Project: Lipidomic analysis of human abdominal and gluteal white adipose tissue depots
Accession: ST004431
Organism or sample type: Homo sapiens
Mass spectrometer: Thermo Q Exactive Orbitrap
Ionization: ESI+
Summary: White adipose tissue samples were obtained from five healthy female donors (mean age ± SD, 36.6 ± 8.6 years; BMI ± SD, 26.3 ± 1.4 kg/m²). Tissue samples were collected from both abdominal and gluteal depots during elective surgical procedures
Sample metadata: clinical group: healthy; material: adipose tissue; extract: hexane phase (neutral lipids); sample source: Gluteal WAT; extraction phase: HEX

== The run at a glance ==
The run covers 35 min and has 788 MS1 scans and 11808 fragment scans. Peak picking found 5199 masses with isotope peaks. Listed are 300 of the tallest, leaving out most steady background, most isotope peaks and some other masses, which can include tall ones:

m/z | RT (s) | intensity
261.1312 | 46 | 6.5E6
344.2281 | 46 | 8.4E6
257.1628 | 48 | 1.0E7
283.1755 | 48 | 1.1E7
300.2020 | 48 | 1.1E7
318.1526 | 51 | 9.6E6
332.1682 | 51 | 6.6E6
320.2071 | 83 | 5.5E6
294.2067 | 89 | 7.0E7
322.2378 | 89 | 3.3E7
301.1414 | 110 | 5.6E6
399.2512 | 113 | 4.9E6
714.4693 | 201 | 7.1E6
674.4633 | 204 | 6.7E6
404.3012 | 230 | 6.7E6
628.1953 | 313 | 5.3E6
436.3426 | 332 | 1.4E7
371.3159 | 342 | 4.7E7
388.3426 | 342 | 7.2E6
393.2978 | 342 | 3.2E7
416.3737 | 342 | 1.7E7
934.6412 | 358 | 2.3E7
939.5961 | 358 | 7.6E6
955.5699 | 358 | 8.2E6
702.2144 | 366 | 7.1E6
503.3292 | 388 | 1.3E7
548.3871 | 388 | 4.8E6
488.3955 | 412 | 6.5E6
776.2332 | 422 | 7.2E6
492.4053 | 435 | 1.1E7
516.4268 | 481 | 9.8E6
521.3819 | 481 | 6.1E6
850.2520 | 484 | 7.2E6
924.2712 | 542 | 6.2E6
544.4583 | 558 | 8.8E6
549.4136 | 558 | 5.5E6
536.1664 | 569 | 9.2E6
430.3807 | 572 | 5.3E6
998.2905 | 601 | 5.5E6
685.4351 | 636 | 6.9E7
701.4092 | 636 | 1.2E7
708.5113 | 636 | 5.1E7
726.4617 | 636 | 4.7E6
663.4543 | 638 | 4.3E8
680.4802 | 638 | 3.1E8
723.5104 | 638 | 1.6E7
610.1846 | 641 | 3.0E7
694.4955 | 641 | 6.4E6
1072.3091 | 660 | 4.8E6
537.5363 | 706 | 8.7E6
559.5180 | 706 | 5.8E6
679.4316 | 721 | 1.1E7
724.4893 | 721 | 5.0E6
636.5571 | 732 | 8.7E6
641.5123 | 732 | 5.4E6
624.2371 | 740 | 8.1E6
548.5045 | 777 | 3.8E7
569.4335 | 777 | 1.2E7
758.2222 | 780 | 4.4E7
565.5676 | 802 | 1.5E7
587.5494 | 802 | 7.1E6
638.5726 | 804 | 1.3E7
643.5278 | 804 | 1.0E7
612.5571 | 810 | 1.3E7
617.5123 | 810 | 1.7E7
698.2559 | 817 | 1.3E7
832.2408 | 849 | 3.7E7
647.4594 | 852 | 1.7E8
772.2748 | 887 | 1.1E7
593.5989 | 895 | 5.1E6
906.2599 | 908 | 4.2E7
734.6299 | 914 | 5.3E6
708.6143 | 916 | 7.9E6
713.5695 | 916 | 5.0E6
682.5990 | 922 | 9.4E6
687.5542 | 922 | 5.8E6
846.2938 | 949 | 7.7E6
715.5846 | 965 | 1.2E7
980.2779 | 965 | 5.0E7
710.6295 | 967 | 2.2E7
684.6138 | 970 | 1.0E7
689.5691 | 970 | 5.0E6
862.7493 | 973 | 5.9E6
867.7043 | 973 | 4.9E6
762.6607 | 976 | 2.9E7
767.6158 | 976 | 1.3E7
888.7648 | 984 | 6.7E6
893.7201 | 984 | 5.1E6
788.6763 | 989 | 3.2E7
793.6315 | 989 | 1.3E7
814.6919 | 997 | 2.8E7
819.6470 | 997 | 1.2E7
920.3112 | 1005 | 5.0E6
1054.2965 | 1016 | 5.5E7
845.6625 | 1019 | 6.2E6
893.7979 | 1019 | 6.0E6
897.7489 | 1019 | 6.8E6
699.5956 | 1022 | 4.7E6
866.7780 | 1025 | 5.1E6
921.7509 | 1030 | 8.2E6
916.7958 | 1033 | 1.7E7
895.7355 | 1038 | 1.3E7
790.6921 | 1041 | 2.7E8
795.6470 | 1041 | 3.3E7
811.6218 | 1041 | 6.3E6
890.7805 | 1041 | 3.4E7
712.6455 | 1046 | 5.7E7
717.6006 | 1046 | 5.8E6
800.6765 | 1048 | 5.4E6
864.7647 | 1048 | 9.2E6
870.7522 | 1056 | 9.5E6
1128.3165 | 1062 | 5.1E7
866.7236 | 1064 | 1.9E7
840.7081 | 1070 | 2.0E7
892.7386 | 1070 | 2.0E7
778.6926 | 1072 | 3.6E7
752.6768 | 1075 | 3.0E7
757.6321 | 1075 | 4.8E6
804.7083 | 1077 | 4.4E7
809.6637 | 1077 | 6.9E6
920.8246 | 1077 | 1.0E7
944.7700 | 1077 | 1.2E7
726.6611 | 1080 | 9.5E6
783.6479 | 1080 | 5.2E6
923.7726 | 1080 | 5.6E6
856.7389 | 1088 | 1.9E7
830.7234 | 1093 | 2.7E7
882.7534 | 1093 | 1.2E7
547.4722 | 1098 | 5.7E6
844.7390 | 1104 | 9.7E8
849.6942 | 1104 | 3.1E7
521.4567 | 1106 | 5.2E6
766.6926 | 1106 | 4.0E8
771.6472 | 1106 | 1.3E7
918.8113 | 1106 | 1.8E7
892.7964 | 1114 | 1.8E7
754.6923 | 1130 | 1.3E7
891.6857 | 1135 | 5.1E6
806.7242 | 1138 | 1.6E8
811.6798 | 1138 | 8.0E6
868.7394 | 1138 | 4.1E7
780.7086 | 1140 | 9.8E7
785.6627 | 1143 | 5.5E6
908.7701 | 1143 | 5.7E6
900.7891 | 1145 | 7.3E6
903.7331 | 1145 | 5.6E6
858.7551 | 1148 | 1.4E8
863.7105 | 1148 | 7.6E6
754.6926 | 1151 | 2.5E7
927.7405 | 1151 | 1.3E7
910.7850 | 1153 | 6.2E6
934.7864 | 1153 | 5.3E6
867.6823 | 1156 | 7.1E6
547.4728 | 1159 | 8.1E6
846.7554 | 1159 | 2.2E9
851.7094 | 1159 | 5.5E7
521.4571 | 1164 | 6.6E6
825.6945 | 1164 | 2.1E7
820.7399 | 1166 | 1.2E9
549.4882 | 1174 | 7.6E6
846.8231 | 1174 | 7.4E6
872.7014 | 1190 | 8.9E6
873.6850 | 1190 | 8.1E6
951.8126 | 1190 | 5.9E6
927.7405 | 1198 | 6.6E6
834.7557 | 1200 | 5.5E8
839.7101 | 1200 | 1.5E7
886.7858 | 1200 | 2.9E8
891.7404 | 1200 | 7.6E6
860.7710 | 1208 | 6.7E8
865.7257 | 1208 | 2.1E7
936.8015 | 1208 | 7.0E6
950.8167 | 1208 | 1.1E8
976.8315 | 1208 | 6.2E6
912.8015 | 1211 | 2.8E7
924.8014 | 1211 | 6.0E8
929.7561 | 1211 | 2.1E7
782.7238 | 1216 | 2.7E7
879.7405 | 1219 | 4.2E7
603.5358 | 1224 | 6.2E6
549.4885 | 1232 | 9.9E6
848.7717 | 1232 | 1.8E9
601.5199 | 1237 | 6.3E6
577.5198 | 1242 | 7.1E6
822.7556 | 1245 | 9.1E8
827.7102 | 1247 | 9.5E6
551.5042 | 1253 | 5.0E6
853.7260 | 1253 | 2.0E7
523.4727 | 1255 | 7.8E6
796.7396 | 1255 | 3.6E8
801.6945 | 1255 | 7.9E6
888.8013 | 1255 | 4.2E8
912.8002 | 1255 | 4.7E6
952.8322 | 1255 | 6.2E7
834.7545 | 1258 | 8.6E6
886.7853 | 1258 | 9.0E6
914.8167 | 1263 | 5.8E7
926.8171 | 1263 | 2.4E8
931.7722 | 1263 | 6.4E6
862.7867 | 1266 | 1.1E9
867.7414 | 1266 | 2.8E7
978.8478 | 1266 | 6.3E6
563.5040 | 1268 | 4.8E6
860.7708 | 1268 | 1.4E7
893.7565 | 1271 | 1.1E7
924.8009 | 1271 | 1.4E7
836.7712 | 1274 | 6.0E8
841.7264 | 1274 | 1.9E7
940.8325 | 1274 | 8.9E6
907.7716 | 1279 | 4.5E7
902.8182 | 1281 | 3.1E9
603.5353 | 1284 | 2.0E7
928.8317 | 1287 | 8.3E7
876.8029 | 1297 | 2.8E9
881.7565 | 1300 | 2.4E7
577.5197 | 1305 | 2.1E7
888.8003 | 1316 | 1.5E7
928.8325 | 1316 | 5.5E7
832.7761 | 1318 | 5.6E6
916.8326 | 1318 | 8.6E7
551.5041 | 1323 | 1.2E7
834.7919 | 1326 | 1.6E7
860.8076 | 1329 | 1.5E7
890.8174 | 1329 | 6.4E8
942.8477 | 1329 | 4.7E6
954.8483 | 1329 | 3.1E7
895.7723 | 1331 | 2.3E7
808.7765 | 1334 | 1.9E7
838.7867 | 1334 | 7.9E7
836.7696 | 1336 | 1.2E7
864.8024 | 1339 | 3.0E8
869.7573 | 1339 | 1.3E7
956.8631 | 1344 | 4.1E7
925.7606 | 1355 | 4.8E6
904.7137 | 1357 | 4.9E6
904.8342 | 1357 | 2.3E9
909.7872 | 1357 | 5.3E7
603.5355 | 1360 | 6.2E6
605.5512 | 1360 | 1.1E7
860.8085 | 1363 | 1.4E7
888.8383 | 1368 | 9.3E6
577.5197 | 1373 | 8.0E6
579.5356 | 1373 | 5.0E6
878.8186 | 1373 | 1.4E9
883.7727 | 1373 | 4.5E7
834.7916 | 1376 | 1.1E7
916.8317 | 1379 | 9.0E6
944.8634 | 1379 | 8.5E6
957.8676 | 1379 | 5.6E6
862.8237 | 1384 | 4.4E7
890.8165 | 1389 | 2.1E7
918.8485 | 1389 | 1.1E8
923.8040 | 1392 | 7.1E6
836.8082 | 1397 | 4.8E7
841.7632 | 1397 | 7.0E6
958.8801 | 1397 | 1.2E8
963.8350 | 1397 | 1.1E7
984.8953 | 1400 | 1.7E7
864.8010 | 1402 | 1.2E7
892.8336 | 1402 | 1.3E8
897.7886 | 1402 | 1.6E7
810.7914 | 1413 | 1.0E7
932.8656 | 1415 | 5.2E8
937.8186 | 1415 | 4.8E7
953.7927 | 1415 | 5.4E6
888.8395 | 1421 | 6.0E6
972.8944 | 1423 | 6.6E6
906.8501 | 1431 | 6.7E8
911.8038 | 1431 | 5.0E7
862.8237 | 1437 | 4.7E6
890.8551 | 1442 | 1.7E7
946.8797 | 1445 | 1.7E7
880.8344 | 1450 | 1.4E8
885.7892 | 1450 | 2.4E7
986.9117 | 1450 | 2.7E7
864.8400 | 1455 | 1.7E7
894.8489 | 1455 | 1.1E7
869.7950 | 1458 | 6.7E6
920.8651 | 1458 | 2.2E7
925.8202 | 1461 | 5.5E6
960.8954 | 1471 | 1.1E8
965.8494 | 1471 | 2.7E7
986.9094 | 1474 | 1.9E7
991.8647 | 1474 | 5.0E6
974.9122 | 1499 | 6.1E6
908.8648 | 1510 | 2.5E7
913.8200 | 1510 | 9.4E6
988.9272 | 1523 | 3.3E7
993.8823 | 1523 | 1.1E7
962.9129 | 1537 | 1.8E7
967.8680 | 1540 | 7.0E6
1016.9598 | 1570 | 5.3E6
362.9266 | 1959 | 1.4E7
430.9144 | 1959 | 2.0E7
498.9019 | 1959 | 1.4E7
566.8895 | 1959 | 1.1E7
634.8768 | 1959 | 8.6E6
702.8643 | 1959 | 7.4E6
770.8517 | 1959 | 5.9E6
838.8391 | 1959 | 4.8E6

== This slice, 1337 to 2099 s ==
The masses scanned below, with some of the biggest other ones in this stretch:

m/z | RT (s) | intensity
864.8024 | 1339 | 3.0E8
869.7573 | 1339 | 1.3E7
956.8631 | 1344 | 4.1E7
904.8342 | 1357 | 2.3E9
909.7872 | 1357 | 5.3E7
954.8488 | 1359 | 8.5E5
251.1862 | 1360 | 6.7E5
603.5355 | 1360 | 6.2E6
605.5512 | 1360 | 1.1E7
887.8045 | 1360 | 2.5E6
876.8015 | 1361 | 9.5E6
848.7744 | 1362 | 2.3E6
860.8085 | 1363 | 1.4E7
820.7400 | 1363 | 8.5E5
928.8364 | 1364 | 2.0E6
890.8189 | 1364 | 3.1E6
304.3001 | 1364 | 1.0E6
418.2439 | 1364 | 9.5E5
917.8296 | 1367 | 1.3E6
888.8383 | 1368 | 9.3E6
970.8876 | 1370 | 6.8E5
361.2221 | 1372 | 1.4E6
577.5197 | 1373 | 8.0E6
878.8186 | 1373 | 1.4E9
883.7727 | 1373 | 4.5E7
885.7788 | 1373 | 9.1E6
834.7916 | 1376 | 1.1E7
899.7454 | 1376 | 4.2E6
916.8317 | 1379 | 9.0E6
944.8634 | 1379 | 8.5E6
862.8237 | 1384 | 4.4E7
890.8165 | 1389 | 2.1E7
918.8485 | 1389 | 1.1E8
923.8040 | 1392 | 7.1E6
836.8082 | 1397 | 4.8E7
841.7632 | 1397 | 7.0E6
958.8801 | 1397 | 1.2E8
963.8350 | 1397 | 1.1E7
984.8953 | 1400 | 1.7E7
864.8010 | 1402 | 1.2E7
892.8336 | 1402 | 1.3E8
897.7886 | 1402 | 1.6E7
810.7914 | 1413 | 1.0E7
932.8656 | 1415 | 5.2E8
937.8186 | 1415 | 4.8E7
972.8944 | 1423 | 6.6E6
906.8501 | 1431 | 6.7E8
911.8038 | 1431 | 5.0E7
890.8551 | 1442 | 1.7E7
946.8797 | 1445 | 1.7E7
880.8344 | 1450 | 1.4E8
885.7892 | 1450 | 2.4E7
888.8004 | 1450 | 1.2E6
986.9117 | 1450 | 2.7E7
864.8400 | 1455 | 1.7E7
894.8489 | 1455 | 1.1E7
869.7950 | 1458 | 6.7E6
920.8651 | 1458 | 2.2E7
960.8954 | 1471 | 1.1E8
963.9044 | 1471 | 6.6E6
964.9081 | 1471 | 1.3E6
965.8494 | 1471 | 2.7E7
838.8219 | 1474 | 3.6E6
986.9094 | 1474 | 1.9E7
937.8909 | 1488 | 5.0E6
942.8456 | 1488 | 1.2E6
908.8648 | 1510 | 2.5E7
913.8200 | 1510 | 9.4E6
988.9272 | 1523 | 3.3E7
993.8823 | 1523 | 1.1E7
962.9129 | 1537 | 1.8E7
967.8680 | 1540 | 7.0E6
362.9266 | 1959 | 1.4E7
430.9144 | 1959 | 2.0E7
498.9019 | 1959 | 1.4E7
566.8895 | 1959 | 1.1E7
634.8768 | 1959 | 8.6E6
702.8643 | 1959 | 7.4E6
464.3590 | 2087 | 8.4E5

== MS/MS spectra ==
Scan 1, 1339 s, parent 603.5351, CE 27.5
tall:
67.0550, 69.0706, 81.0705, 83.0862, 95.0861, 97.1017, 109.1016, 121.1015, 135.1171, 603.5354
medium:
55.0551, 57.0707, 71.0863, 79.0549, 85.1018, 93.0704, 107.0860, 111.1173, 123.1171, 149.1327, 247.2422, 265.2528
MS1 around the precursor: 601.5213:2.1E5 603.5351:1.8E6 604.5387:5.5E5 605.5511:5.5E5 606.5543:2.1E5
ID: Ion formula C39H71O4+; adduct and structure open.
Assigned peaks: 55.0551 C4H7+; 57.0707 C4H9+; 67.0550 C5H7+; 69.0706 C5H9+; 71.0863 C5H11+; 79.0549 C6H7+; 81.0705 C6H9+; 83.0862 C6H11+; 85.1018 C6H13+; 93.0704 C7H9+; 95.0861 C7H11+; 97.1017 C7H13+; 107.0860 C8H11+; 109.1016 C8H13+; 111.1173 C8H15+; 149.1327 C11H17+; 247.2422 C18H31+; 265.2528 C18H33O+; 603.5354 precursor

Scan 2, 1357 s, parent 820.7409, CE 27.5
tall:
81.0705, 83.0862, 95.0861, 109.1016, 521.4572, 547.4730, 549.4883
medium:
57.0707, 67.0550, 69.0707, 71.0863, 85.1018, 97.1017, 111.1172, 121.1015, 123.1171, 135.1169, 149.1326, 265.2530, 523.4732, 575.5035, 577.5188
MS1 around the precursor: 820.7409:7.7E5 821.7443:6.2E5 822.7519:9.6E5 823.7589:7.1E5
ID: triacylglycerol; TG 48:2; C51H94O6; [M+NH4]+.
Assigned peaks: 57.0707 C4H9+; 67.0550 C5H7+; 69.0707 C5H9+; 71.0863 C5H11+; 81.0705 C6H9+; 83.0862 C6H11+; 85.1018 C6H13+; 95.0861 C7H11+; 97.1017 C7H13+; 109.1016 C8H13+; 111.1172 C8H15+; 149.1326 C11H17+; 265.2530 C18H33O+; 521.4572 C33H61O4+; 523.4732 C33H63O4+; 547.4730 C35H63O4+; 549.4883 C35H65O4+

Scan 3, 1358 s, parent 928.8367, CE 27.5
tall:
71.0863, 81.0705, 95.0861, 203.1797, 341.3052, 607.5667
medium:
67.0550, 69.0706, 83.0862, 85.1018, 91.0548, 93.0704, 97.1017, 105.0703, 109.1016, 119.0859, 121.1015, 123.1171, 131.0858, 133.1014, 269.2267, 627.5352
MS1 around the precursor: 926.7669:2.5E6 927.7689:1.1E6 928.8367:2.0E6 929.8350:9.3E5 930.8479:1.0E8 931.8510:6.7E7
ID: Level 3: TG 56:4 | C59H106O6 | [M+NH4]+.
Assigned peaks: 67.0550 C5H7+; 69.0706 C5H9+; 71.0863 C5H11+; 81.0705 C6H9+; 83.0862 C6H11+; 85.1018 C6H13+; 91.0548 C7H7+; 93.0704 C7H9+; 95.0861 C7H11+; 97.1017 C7H13+; 105.0703 C8H9+; 109.1016 C8H13+; 119.0859 C9H11+; 131.0858 C10H11+; 133.1014 C10H13+; 203.1797 C15H23+; 269.2267 C20H29+; 341.3052 C21H41O3+; 607.5667 C39H75O4+; 627.5352 C41H71O4+

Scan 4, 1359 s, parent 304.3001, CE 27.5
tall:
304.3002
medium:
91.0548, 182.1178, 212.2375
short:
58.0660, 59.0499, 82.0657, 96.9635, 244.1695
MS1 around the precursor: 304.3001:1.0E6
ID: Benzododecinium, CCCCCCCCCCCC[N+](C)(C)Cc1ccccc1 or a close isomer (C21H38N, [M]+).
Assigned peaks: 58.0660 C3H8N+; 91.0548 C7H7+; 212.2375 C14H30N+ loss of C7H8; 304.3002 precursor

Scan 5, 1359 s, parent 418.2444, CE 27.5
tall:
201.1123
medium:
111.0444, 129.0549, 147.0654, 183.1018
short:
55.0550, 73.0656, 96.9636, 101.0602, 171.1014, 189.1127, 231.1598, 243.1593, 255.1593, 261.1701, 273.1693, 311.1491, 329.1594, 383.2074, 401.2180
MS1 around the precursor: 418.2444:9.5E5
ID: Ion formula C20H36NO8+; adduct and structure open.
Assigned peaks: 55.0550 C4H7+; 101.0602 C5H9O2+; 111.0444 C6H7O2+; 129.0549 C6H9O3+; 147.0654 C6H11O4+; 171.1014 C9H15O3+; 183.1018 C10H15O3+; 201.1123 C10H17O4+; 255.1593 C14H23O4+; 401.2180 C20H33O8+ loss of NH3

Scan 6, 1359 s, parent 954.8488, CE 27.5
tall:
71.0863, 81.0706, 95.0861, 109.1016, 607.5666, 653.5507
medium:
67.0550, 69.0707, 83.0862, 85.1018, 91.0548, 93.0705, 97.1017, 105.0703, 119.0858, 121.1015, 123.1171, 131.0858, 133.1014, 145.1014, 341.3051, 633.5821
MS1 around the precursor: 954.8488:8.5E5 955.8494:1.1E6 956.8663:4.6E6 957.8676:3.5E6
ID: [M+NH4]+ of TG 58:5, C61H108O6 (rule-based lipid annotation).
Assigned peaks: 67.0550 C5H7+; 69.0707 C5H9+; 71.0863 C5H11+; 81.0706 C6H9+; 83.0862 C6H11+; 85.1018 C6H13+; 91.0548 C7H7+; 93.0705 C7H9+; 95.0861 C7H11+; 97.1017 C7H13+; 105.0703 C8H9+; 109.1016 C8H13+; 119.0858 C9H11+; 131.0858 C10H11+; 133.1014 C10H13+; 145.1014 C11H13+; 607.5666 C39H75O4+; 633.5821 C41H77O4+

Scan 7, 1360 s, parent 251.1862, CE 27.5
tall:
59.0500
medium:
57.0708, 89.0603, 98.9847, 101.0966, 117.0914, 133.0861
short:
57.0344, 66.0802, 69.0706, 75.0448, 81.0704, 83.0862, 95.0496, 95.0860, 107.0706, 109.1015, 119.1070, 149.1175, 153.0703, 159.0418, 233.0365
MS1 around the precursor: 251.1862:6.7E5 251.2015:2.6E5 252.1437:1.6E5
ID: Ion C12H27O5+, likely [M+H]+ of C12H26O5; structure open.
Assigned peaks: 57.0344 C3H5O+; 57.0708 C4H9+; 59.0500 C3H7O+; 69.0706 C5H9+; 75.0448 C3H7O2+; 81.0704 C6H9+; 83.0862 C6H11+; 89.0603 C4H9O2+; 95.0496 C6H7O+; 95.0860 C7H11+; 101.0966 C6H13O+; 107.0706 C4H11O3+; 109.1015 C8H13+; 117.0914 C6H13O2+; 119.1070 C6H15O2+; 133.0861 C6H13O3+; 149.1175 C7H17O3+

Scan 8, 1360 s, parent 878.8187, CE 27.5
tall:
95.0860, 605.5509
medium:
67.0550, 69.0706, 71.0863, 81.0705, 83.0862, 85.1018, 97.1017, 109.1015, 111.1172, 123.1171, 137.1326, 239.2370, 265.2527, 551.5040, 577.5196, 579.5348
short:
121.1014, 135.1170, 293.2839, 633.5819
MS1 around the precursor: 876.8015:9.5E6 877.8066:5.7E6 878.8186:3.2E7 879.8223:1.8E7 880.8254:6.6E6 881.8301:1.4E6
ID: triacylglycerol; TG 52:1; C55H104O6; [M+NH4]+. Sum composition; the individual chains are not resolved.
Assigned peaks: 67.0550 C5H7+; 69.0706 C5H9+; 71.0863 C5H11+; 81.0705 C6H9+; 83.0862 C6H11+; 85.1018 C6H13+; 95.0860 C7H11+; 97.1017 C7H13+; 109.1015 C8H13+; 111.1172 C8H15+; 137.1326 C10H17+; 239.2370 C16H31O+; 551.5040 C35H67O4+; 577.5196 C37H69O4+; 605.5509 C39H73O4+

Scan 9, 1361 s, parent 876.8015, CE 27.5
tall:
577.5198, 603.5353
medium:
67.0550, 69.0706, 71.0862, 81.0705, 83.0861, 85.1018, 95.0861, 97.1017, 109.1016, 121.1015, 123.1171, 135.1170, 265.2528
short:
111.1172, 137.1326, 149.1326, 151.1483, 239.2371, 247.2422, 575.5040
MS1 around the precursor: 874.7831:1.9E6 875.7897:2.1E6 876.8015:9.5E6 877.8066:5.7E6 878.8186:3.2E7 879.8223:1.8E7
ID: Level 3: TG 52:2 | C55H102O6 | [M+NH4]+.
Assigned peaks: 67.0550 C5H7+; 69.0706 C5H9+; 71.0862 C5H11+; 81.0705 C6H9+; 83.0861 C6H11+; 85.1018 C6H13+; 95.0861 C7H11+; 97.1017 C7H13+; 109.1016 C8H13+; 111.1172 C8H15+; 137.1326 C10H17+; 149.1326 C11H17+; 151.1483 C11H19+; 239.2371 C16H31O+; 247.2422 C18H31+; 265.2528 C18H33O+; 575.5040 C37H67O4+; 577.5198 C37H69O4+; 603.5353 C39H71O4+

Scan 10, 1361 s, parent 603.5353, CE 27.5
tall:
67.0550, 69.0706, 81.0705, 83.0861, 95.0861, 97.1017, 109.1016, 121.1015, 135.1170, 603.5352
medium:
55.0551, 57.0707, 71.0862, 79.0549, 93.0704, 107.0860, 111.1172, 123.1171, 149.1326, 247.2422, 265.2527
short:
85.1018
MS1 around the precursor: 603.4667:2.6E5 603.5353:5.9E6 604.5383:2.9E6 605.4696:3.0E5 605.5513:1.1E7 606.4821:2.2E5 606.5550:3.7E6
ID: Ion formula C39H71O4+; adduct and structure open. Class: Glycerolipids.
Assigned peaks: 55.0551 C4H7+; 57.0707 C4H9+; 67.0550 C5H7+; 69.0706 C5H9+; 71.0862 C5H11+; 79.0549 C6H7+; 81.0705 C6H9+; 83.0861 C6H11+; 85.1018 C6H13+; 93.0704 C7H9+; 95.0861 C7H11+; 97.1017 C7H13+; 107.0860 C8H11+; 109.1016 C8H13+; 111.1172 C8H15+; 149.1326 C11H17+; 247.2422 C18H31+; 603.5352 precursor

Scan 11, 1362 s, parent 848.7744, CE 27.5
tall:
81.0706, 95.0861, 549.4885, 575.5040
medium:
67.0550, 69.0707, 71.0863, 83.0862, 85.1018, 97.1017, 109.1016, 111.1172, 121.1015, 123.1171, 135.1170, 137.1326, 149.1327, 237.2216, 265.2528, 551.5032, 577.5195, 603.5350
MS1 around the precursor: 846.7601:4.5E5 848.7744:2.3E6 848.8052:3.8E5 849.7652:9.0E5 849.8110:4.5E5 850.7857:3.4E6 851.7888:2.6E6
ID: Lipid: TG 50:2 (C53H98O6, [M+NH4]+).
Assigned peaks: 67.0550 C5H7+; 69.0707 C5H9+; 71.0863 C5H11+; 81.0706 C6H9+; 83.0862 C6H11+; 85.1018 C6H13+; 95.0861 C7H11+; 97.1017 C7H13+; 109.1016 C8H13+; 111.1172 C8H15+; 137.1326 C10H17+; 149.1327 C11H17+; 237.2216 C16H29O+; 265.2528 C18H33O+; 549.4885 C35H65O4+; 575.5040 C37H67O4+; 577.5195 C37H69O4+

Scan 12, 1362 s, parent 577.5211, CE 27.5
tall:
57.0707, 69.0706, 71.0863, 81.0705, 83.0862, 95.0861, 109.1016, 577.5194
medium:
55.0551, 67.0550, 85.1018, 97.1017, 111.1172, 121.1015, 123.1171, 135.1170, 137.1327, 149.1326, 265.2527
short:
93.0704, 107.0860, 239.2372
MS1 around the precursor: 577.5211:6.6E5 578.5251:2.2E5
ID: Comes out with scan 8, which has this ion among its fragments, so it may be a piece formed before the scan. From this scan alone: Ion formula C37H69O4+; adduct and structure open. Class: Glycerolipids.
Assigned peaks: 55.0551 C4H7+; 57.0707 C4H9+; 67.0550 C5H7+; 69.0706 C5H9+; 71.0863 C5H11+; 81.0705 C6H9+; 83.0862 C6H11+; 85.1018 C6H13+; 93.0704 C7H9+; 95.0861 C7H11+; 97.1017 C7H13+; 107.0860 C8H11+; 109.1016 C8H13+; 111.1172 C8H15+; 137.1327 C10H17+; 149.1326 C11H17+; 239.2372 C16H31O+; 577.5194 precursor

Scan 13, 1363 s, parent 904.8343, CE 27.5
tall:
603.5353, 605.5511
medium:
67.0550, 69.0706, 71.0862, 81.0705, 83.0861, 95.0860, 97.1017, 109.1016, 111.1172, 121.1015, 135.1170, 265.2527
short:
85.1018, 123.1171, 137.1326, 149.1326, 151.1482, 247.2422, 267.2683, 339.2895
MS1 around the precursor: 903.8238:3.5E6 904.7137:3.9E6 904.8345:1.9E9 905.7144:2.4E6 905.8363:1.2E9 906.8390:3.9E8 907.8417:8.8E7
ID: Level 3: TG 54:2 | C57H106O6 | [M+NH4]+. Sum composition; the individual chains are not resolved.
Assigned peaks: 67.0550 C5H7+; 69.0706 C5H9+; 71.0862 C5H11+; 81.0705 C6H9+; 83.0861 C6H11+; 85.1018 C6H13+; 95.0860 C7H11+; 97.1017 C7H13+; 109.1016 C8H13+; 111.1172 C8H15+; 137.1326 C10H17+; 149.1326 C11H17+; 151.1482 C11H19+; 247.2422 C18H31+; 603.5353 C39H71O4+; 605.5511 C39H73O4+

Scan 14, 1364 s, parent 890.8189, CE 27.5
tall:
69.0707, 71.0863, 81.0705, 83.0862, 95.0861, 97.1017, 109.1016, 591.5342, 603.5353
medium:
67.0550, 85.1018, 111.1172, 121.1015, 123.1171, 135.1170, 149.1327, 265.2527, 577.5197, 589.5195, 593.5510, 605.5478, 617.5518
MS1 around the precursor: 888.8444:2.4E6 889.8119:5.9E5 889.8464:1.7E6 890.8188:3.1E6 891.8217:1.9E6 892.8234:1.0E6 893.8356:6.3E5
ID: [M+NH4]+ of TG 53:2, C56H104O6 (rule-based lipid annotation).
Assigned peaks: 67.0550 C5H7+; 69.0707 C5H9+; 71.0863 C5H11+; 81.0705 C6H9+; 83.0862 C6H11+; 85.1018 C6H13+; 95.0861 C7H11+; 97.1017 C7H13+; 109.1016 C8H13+; 111.1172 C8H15+; 149.1327 C11H17+; 577.5197 C37H69O4+; 589.5195 C38H69O4+; 593.5510 C38H73O4+; 603.5353 C39H71O4+; 617.5518 C40H73O4+

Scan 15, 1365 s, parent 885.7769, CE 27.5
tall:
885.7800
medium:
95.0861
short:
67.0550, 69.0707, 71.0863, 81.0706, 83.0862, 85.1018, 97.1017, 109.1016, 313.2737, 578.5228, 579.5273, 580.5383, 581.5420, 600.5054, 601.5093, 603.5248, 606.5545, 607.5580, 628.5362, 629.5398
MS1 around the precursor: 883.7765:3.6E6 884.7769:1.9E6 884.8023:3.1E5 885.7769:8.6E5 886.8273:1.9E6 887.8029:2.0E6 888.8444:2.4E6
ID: Ion formula probably C55H104NaO6+.

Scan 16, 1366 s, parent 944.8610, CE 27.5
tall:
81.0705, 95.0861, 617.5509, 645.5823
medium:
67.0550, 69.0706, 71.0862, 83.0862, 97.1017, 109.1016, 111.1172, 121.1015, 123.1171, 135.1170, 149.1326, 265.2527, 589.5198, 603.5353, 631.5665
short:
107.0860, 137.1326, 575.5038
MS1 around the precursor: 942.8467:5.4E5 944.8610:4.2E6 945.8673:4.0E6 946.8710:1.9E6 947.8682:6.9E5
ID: triacylglycerol; TG 57:3; C60H110O6; [M+NH4]+.
Assigned peaks: 67.0550 C5H7+; 69.0706 C5H9+; 71.0862 C5H11+; 81.0705 C6H9+; 83.0862 C6H11+; 95.0861 C7H11+; 97.1017 C7H13+; 107.0860 C8H11+; 109.1016 C8H13+; 111.1172 C8H15+; 137.1326 C10H17+; 149.1326 C11H17+; 575.5038 C37H67O4+; 589.5198 C38H69O4+; 603.5353 C39H71O4+; 617.5509 C40H73O4+; 631.5665 C41H75O4+; 645.5823 C42H77O4+

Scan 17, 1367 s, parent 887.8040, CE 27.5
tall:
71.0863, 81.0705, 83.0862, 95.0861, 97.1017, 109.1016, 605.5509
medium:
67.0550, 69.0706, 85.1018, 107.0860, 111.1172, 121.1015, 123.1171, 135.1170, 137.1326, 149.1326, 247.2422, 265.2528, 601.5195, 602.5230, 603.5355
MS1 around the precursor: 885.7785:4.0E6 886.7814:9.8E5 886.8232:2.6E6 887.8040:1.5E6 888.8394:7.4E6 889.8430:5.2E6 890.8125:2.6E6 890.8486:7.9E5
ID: Comes out with scan 13, and the two masses fit one molecule, C57H106O6, as [M+NH4]+ there and [M+H]+ here. That would make the ion C57H107O6+.
Assigned peaks: 67.0550 C5H7+; 69.0706 C5H9+; 71.0863 C5H11+; 81.0705 C6H9+; 83.0862 C6H11+; 85.1018 C6H13+; 95.0861 C7H11+; 97.1017 C7H13+; 107.0860 C8H11+; 109.1016 C8H13+; 111.1172 C8H15+; 137.1326 C10H17+; 149.1326 C11H17+; 247.2422 C18H31+; 265.2528 C18H33O+; 601.5195 C39H69O4+; 603.5355 C39H71O4+; 605.5509 C39H73O4+

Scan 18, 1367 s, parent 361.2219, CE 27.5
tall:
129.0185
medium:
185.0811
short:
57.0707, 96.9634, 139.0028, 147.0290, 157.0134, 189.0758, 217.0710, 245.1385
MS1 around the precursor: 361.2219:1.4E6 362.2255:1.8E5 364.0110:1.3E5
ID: [M+H]+, C18H32O7, CCCCOC(=O)CC(O)(CC(=O)OCCCC)C(=O)OCCCC, Tributyl citrate [level 2].
Assigned peaks: 57.0707 C4H9+ from *CCCC; 129.0185 C5H5O4+; 157.0134 C6H5O5+; 185.0811 C9H13O4+

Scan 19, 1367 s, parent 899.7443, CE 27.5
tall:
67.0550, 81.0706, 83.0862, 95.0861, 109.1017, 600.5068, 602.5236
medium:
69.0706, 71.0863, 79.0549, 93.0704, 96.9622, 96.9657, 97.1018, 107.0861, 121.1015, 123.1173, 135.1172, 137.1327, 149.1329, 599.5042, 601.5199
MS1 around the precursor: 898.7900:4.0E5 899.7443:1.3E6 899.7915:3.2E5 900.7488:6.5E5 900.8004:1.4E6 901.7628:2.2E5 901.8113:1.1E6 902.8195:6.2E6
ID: Comes out with scan 8, and together they fit one molecule, C55H104O6, as [M+NH4]+ there and [M+K]+ here. So this ion is probably C55H104KO6+.
Assigned peaks: 67.0550 C5H7+; 69.0706 C5H9+; 71.0863 C5H11+; 79.0549 C6H7+; 81.0706 C6H9+; 83.0862 C6H11+; 93.0704 C7H9+; 95.0861 C7H11+; 97.1018 C7H13+; 107.0861 C8H11+; 109.1017 C8H13+; 137.1327 C10H17+; 149.1329 C11H17+; 601.5199 C39H69O4+

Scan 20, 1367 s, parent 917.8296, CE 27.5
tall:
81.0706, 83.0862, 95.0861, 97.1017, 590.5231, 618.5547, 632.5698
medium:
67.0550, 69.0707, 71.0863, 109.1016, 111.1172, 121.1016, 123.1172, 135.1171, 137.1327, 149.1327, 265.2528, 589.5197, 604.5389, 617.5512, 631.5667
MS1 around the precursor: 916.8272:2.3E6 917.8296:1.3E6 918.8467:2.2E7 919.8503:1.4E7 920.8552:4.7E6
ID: Ion formula C57H109N2O6+; adduct and structure open. This ion alone may not settle the call.
Assigned peaks: 67.0550 C5H7+; 69.0707 C5H9+; 71.0863 C5H11+; 81.0706 C6H9+; 83.0862 C6H11+; 95.0861 C7H11+; 97.1017 C7H13+; 109.1016 C8H13+; 111.1172 C8H15+; 137.1327 C10H17+; 149.1327 C11H17+; 265.2528 C18H33O+

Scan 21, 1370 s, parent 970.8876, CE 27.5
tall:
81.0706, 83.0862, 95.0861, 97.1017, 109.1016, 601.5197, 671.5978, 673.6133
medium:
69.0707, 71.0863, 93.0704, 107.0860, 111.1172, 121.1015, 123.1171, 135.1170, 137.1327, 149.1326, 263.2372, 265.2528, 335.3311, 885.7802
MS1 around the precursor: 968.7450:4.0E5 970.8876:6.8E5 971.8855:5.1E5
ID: Small ions: 149.1326 C11H17+, 137.1327 C10H17+, 111.1172 C8H15+, 109.1016 C8H13+, 107.0860 C8H11+, 97.1017 C7H13+, 95.0861 C7H11+, 93.0704 C7H9+, 83.0862 C6H11+, 81.0706 C6H9+, 71.0863 C5H11+, 69.0707 C5H9+. No confident formula. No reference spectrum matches.

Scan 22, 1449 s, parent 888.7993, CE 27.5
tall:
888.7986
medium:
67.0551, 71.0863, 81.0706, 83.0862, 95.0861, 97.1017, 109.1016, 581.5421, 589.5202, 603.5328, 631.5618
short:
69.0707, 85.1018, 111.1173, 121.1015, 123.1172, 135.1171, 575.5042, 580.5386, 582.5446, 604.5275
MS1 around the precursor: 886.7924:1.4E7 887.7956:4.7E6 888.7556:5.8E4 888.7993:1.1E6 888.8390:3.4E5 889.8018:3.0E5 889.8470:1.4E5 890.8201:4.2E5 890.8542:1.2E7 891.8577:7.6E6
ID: Level 4: C56H106NO6+.
Assigned peaks: 67.0551 C5H7+; 69.0707 C5H9+; 71.0863 C5H11+; 81.0706 C6H9+; 83.0862 C6H11+; 85.1018 C6H13+; 95.0861 C7H11+; 97.1017 C7H13+; 109.1016 C8H13+; 111.1173 C8H15+; 575.5042 C37H67O4+; 589.5202 C38H69O4+; 888.7986 precursor

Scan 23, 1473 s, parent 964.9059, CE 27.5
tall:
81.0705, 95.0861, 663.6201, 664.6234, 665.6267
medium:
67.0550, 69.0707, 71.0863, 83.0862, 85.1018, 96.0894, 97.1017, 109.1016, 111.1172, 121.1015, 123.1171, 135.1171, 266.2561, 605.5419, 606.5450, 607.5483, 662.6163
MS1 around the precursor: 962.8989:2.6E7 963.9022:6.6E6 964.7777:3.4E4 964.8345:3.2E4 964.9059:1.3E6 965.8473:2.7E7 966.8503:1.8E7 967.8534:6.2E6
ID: Small ions: 111.1172 C8H15+, 109.1016 C8H13+, 97.1017 C7H13+, 95.0861 C7H11+, 85.1018 C6H13+, 83.0862 C6H11+, 81.0705 C6H9+, 71.0863 C5H11+, 69.0707 C5H9+, 67.0550 C5H7+. No confident formula. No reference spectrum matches.

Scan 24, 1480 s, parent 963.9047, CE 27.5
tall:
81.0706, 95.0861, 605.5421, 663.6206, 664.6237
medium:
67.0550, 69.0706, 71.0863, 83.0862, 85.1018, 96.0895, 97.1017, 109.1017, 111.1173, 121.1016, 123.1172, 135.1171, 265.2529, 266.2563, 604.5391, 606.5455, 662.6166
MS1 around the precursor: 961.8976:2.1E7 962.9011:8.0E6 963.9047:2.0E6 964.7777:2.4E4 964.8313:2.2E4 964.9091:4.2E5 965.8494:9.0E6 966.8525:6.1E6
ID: Ion formula C60H119N2O6+; adduct and structure open. This ion alone may not settle the call.
Assigned peaks: 67.0550 C5H7+; 69.0706 C5H9+; 71.0863 C5H11+; 81.0706 C6H9+; 83.0862 C6H11+; 85.1018 C6H13+; 95.0861 C7H11+; 97.1017 C7H13+; 109.1017 C8H13+; 111.1173 C8H15+; 265.2529 C18H33O+; 605.5421 C38H71NO4+•

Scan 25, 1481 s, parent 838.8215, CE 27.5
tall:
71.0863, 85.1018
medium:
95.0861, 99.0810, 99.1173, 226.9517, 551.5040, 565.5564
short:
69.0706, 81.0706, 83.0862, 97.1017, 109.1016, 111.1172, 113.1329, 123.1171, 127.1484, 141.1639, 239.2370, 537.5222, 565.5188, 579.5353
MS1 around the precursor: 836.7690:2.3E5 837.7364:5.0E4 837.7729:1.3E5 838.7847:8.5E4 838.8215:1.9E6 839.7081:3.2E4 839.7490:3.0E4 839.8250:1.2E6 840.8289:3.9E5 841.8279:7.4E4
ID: Ion formula probably C53H108NO5+.
Assigned peaks: 69.0706 C5H9+; 71.0863 C5H11+; 81.0706 C6H9+; 83.0862 C6H11+; 85.1018 C6H13+; 95.0861 C7H11+; 97.1017 C7H13+; 99.0810 C6H11O+; 99.1173 C7H15+; 109.1016 C8H13+; 113.1329 C8H17+; 239.2370 C16H31O+; 565.5564 C37H73O3+

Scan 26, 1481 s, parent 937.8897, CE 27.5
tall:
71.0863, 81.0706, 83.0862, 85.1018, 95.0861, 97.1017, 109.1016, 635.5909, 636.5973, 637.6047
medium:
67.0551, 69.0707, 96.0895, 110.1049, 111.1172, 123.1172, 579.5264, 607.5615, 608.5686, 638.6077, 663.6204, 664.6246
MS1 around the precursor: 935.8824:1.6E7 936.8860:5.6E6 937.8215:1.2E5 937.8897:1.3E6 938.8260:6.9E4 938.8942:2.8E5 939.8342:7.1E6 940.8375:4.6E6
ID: Ion formula C58H117N2O6+; adduct and structure open. This ion alone may not settle the call.
Assigned peaks: 67.0551 C5H7+; 69.0707 C5H9+; 71.0863 C5H11+; 81.0706 C6H9+; 83.0862 C6H11+; 85.1018 C6H13+; 95.0861 C7H11+; 97.1017 C7H13+; 109.1016 C8H13+; 111.1172 C8H15+; 636.5973 C40H78NO4+; 664.6246 C42H82NO4+

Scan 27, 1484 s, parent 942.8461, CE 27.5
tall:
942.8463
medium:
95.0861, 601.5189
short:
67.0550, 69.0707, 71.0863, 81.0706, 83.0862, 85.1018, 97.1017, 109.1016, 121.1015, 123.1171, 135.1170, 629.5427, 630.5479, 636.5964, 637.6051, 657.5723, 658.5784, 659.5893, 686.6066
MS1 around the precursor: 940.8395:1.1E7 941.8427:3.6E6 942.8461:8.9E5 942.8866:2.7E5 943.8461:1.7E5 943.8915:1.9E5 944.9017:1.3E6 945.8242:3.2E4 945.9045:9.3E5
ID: Ion formula C58H113NNaO6+; adduct and structure open. This ion alone may not settle the call.
Assigned peaks: 67.0550 C5H7+; 69.0707 C5H9+; 71.0863 C5H11+; 81.0706 C6H9+; 83.0862 C6H11+; 85.1018 C6H13+; 95.0861 C7H11+; 97.1017 C7H13+; 109.1016 C8H13+; 601.5189 C37H70NaO4+; 630.5479 C38H73NNaO4+; 636.5964 C40H78NO4+; 658.5784 C40H77NNaO4+; 686.6066 C42H81NNaO4+; 942.8463 precursor

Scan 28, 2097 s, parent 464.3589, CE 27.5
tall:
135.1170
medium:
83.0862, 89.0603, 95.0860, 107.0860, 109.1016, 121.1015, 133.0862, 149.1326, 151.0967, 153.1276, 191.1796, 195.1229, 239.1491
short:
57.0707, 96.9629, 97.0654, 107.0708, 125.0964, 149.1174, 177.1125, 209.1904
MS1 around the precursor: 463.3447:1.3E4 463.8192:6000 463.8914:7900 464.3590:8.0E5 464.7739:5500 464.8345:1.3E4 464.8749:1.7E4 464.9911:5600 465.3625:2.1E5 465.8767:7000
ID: Best formula C24H46O7 as [M+NH4]+; not identified further.
Assigned peaks: 57.0707 C4H9+; 83.0862 C6H11+; 95.0860 C7H11+; 97.0654 C6H9O+; 107.0708 C4H11O3+; 107.0860 C8H11+; 109.1016 C8H13+; 125.0964 C8H13O+; 149.1174 C7H17O3+; 149.1326 C11H17+; 151.0967 C6H15O4+; 153.1276 C10H17O+; 191.1796 C14H23+; 195.1229 C8H19O5+; 209.1904 C14H25O+; 239.1491 C10H23O6+

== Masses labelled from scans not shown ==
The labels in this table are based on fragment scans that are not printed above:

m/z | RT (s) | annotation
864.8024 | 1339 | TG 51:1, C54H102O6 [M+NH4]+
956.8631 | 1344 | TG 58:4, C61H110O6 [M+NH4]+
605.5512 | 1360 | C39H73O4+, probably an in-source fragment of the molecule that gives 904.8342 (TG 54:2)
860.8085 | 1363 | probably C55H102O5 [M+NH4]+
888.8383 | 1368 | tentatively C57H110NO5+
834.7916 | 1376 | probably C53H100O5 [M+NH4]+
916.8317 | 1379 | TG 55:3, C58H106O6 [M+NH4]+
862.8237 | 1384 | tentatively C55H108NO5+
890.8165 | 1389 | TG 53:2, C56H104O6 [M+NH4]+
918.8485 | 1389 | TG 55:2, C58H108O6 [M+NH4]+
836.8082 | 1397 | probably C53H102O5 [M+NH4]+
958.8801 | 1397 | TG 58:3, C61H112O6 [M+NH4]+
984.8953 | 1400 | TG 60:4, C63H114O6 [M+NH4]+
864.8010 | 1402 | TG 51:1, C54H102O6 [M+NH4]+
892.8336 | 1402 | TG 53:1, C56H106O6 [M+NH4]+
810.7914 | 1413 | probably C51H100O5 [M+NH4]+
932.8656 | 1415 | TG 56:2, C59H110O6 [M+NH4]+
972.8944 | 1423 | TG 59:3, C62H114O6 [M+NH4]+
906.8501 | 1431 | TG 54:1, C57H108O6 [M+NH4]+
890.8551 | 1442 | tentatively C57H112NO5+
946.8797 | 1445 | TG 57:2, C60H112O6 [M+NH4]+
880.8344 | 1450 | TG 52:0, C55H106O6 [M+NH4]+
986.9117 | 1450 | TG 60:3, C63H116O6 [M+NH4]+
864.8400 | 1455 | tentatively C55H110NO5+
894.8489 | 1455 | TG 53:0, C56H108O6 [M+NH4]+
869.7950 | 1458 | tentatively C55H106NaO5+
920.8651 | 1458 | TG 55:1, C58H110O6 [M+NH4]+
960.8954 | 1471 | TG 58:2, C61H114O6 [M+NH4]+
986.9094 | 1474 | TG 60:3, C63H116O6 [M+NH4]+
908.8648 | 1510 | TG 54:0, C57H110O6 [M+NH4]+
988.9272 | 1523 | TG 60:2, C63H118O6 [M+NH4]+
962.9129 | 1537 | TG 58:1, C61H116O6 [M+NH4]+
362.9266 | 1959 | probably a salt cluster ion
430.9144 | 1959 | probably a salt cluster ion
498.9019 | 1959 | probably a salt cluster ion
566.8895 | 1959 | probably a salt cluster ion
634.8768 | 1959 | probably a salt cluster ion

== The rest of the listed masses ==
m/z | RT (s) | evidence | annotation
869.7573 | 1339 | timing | probably [M+Na]+ of the molecule that gives 864.8024 (TG 51:1)
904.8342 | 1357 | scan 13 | TG 54:2, C57H106O6 [M+NH4]+
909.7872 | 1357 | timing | probably [M+Na]+ of the molecule that gives 904.8342 (TG 54:2)
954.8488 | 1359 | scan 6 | TG 58:5, C61H108O6 [M+NH4]+
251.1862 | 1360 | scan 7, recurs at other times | probably C12H26O5 [M+H]+ (perhaps background, or a peak's tail)
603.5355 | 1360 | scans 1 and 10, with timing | C39H71O4+, probably an in-source fragment of the molecule that gives 904.8342 (TG 54:2)
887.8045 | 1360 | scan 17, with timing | probably [M+H]+ of the molecule that gives 904.8342 (TG 54:2)
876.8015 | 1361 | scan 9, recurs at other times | TG 52:2, C55H102O6 [M+NH4]+ (perhaps background, or a peak's tail)
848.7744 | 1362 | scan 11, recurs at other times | TG 50:2, C53H98O6 [M+NH4]+ (perhaps background, or a peak's tail)
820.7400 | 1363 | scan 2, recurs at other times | TG 48:2, C51H94O6 [M+NH4]+ (perhaps background, or a peak's tail)
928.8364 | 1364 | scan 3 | TG 56:4, C59H106O6 [M+NH4]+
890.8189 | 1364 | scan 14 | TG 53:2, C56H104O6 [M+NH4]+
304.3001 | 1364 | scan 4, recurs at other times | Benzododecinium or an isomer, C21H38N [M]+, usually a lab contaminant (perhaps background, or a peak's tail)
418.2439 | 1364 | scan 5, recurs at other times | C20H36NO8+ (perhaps background, or a peak's tail)
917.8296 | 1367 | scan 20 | probably C57H109N2O6+
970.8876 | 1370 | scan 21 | no label
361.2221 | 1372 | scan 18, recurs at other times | putatively Tributyl citrate, C18H32O7 [M+H]+, usually a lab contaminant (perhaps background, or a peak's tail)
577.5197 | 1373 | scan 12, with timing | C37H69O4+, probably an in-source fragment of the molecule that gives 878.8186 (TG 52:1)
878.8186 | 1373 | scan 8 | TG 52:1, C55H104O6 [M+NH4]+
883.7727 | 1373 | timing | probably [M+Na]+ of the molecule that gives 878.8186 (TG 52:1)
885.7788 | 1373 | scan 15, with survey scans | probably an isotope peak of 883.7727
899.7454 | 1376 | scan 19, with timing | probably [M+K]+ of the molecule that gives 878.8186 (TG 52:1)
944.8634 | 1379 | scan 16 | TG 57:3, C60H110O6 [M+NH4]+
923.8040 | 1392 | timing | probably [M+Na]+ of the molecule that gives 918.8485 (TG 55:2)
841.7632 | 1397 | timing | probably [M+Na]+ of the molecule that gives 836.8082 (C53H102O5)
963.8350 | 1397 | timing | probably [M+Na]+ of the molecule that gives 958.8801 (TG 58:3)
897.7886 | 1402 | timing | probably [M+Na]+ of the molecule that gives 892.8336 (TG 53:1)
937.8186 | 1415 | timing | probably [M+Na]+ of the molecule that gives 932.8656 (TG 56:2)
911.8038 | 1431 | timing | probably [M+Na]+ of the molecule that gives 906.8501 (TG 54:1)
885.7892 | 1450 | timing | probably [M+Na]+ of the molecule that gives 880.8344 (TG 52:0)
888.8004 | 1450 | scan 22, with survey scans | probably an isotope peak of 885.7892, and not the ion that its scan alone suggests
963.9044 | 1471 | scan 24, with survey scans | probably an isotope peak of 960.8954, and not the ion that its scan alone suggests
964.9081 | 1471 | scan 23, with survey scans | probably an isotope peak of 960.8954
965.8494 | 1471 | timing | probably [M+Na]+ of the molecule that gives 960.8954 (TG 58:2)
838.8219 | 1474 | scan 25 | tentatively C53H108NO5+
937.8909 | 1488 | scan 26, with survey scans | probably an isotope peak of 934.8814, and not the ion that its scan alone suggests
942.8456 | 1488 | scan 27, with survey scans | probably an isotope peak of 939.8359, and not the ion that its scan alone suggests
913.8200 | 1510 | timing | probably [M+Na]+ of the molecule that gives 908.8648 (TG 54:0)
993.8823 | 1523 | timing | probably [M+Na]+ of the molecule that gives 988.9272 (TG 60:2)
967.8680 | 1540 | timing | probably [M+Na]+ of the molecule that gives 962.9129 (TG 58:1)
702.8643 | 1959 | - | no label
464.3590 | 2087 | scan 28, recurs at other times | probably C24H46O7 [M+NH4]+ (perhaps background, or a peak's tail)

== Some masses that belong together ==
- At 1339 s, 2 masses probably come from one molecule, TG 51:1 (C54H102O6): 864.8024 [M+NH4]+ and 869.7573 [M+Na]+.
- At 1357 s, 5 masses probably come from one molecule, TG 54:2 (C57H106O6): 904.8342 [M+NH4]+, 887.8045 [M+H]+, 909.7872 [M+Na]+, 603.5355 fragment and 605.5512 fragment.
- At 1373 s, 4 masses probably come from one molecule, TG 52:1 (C55H104O6): 878.8186 [M+NH4]+, 883.7727 [M+Na]+, 899.7454 [M+K]+ and 577.5197 fragment.
- At 1389 s, 2 masses probably come from one molecule, TG 55:2 (C58H108O6): 918.8485 [M+NH4]+ and 923.8040 [M+Na]+.
- At 1397 s, 2 masses probably come from one molecule, TG 58:3 (C61H112O6): 958.8801 [M+NH4]+ and 963.8350 [M+Na]+.
- At 1397 s, 2 masses probably come from one molecule, C53H102O5: 836.8082 [M+NH4]+ and 841.7632 [M+Na]+.
- At 1402 s, 2 masses probably come from one molecule, TG 53:1 (C56H106O6): 892.8336 [M+NH4]+ and 897.7886 [M+Na]+.
- At 1415 s, 2 masses probably come from one molecule, TG 56:2 (C59H110O6): 932.8656 [M+NH4]+ and 937.8186 [M+Na]+.
- At 1431 s, 2 masses probably come from one molecule, TG 54:1 (C57H108O6): 906.8501 [M+NH4]+ and 911.8038 [M+Na]+.
- At 1450 s, 2 masses probably come from one molecule, TG 52:0 (C55H106O6): 880.8344 [M+NH4]+ and 885.7892 [M+Na]+.
- At 1471 s, 2 masses probably come from one molecule, TG 58:2 (C61H114O6): 960.8954 [M+NH4]+ and 965.8494 [M+Na]+.
- At 1510 s, 2 masses probably come from one molecule, TG 54:0 (C57H110O6): 908.8648 [M+NH4]+ and 913.8200 [M+Na]+.
- At 1523 s, 2 masses probably come from one molecule, TG 60:2 (C63H118O6): 988.9272 [M+NH4]+ and 993.8823 [M+Na]+.
- At 1537 s, 2 masses probably come from one molecule, TG 58:1 (C61H116O6): 962.9129 [M+NH4]+ and 967.8680 [M+Na]+.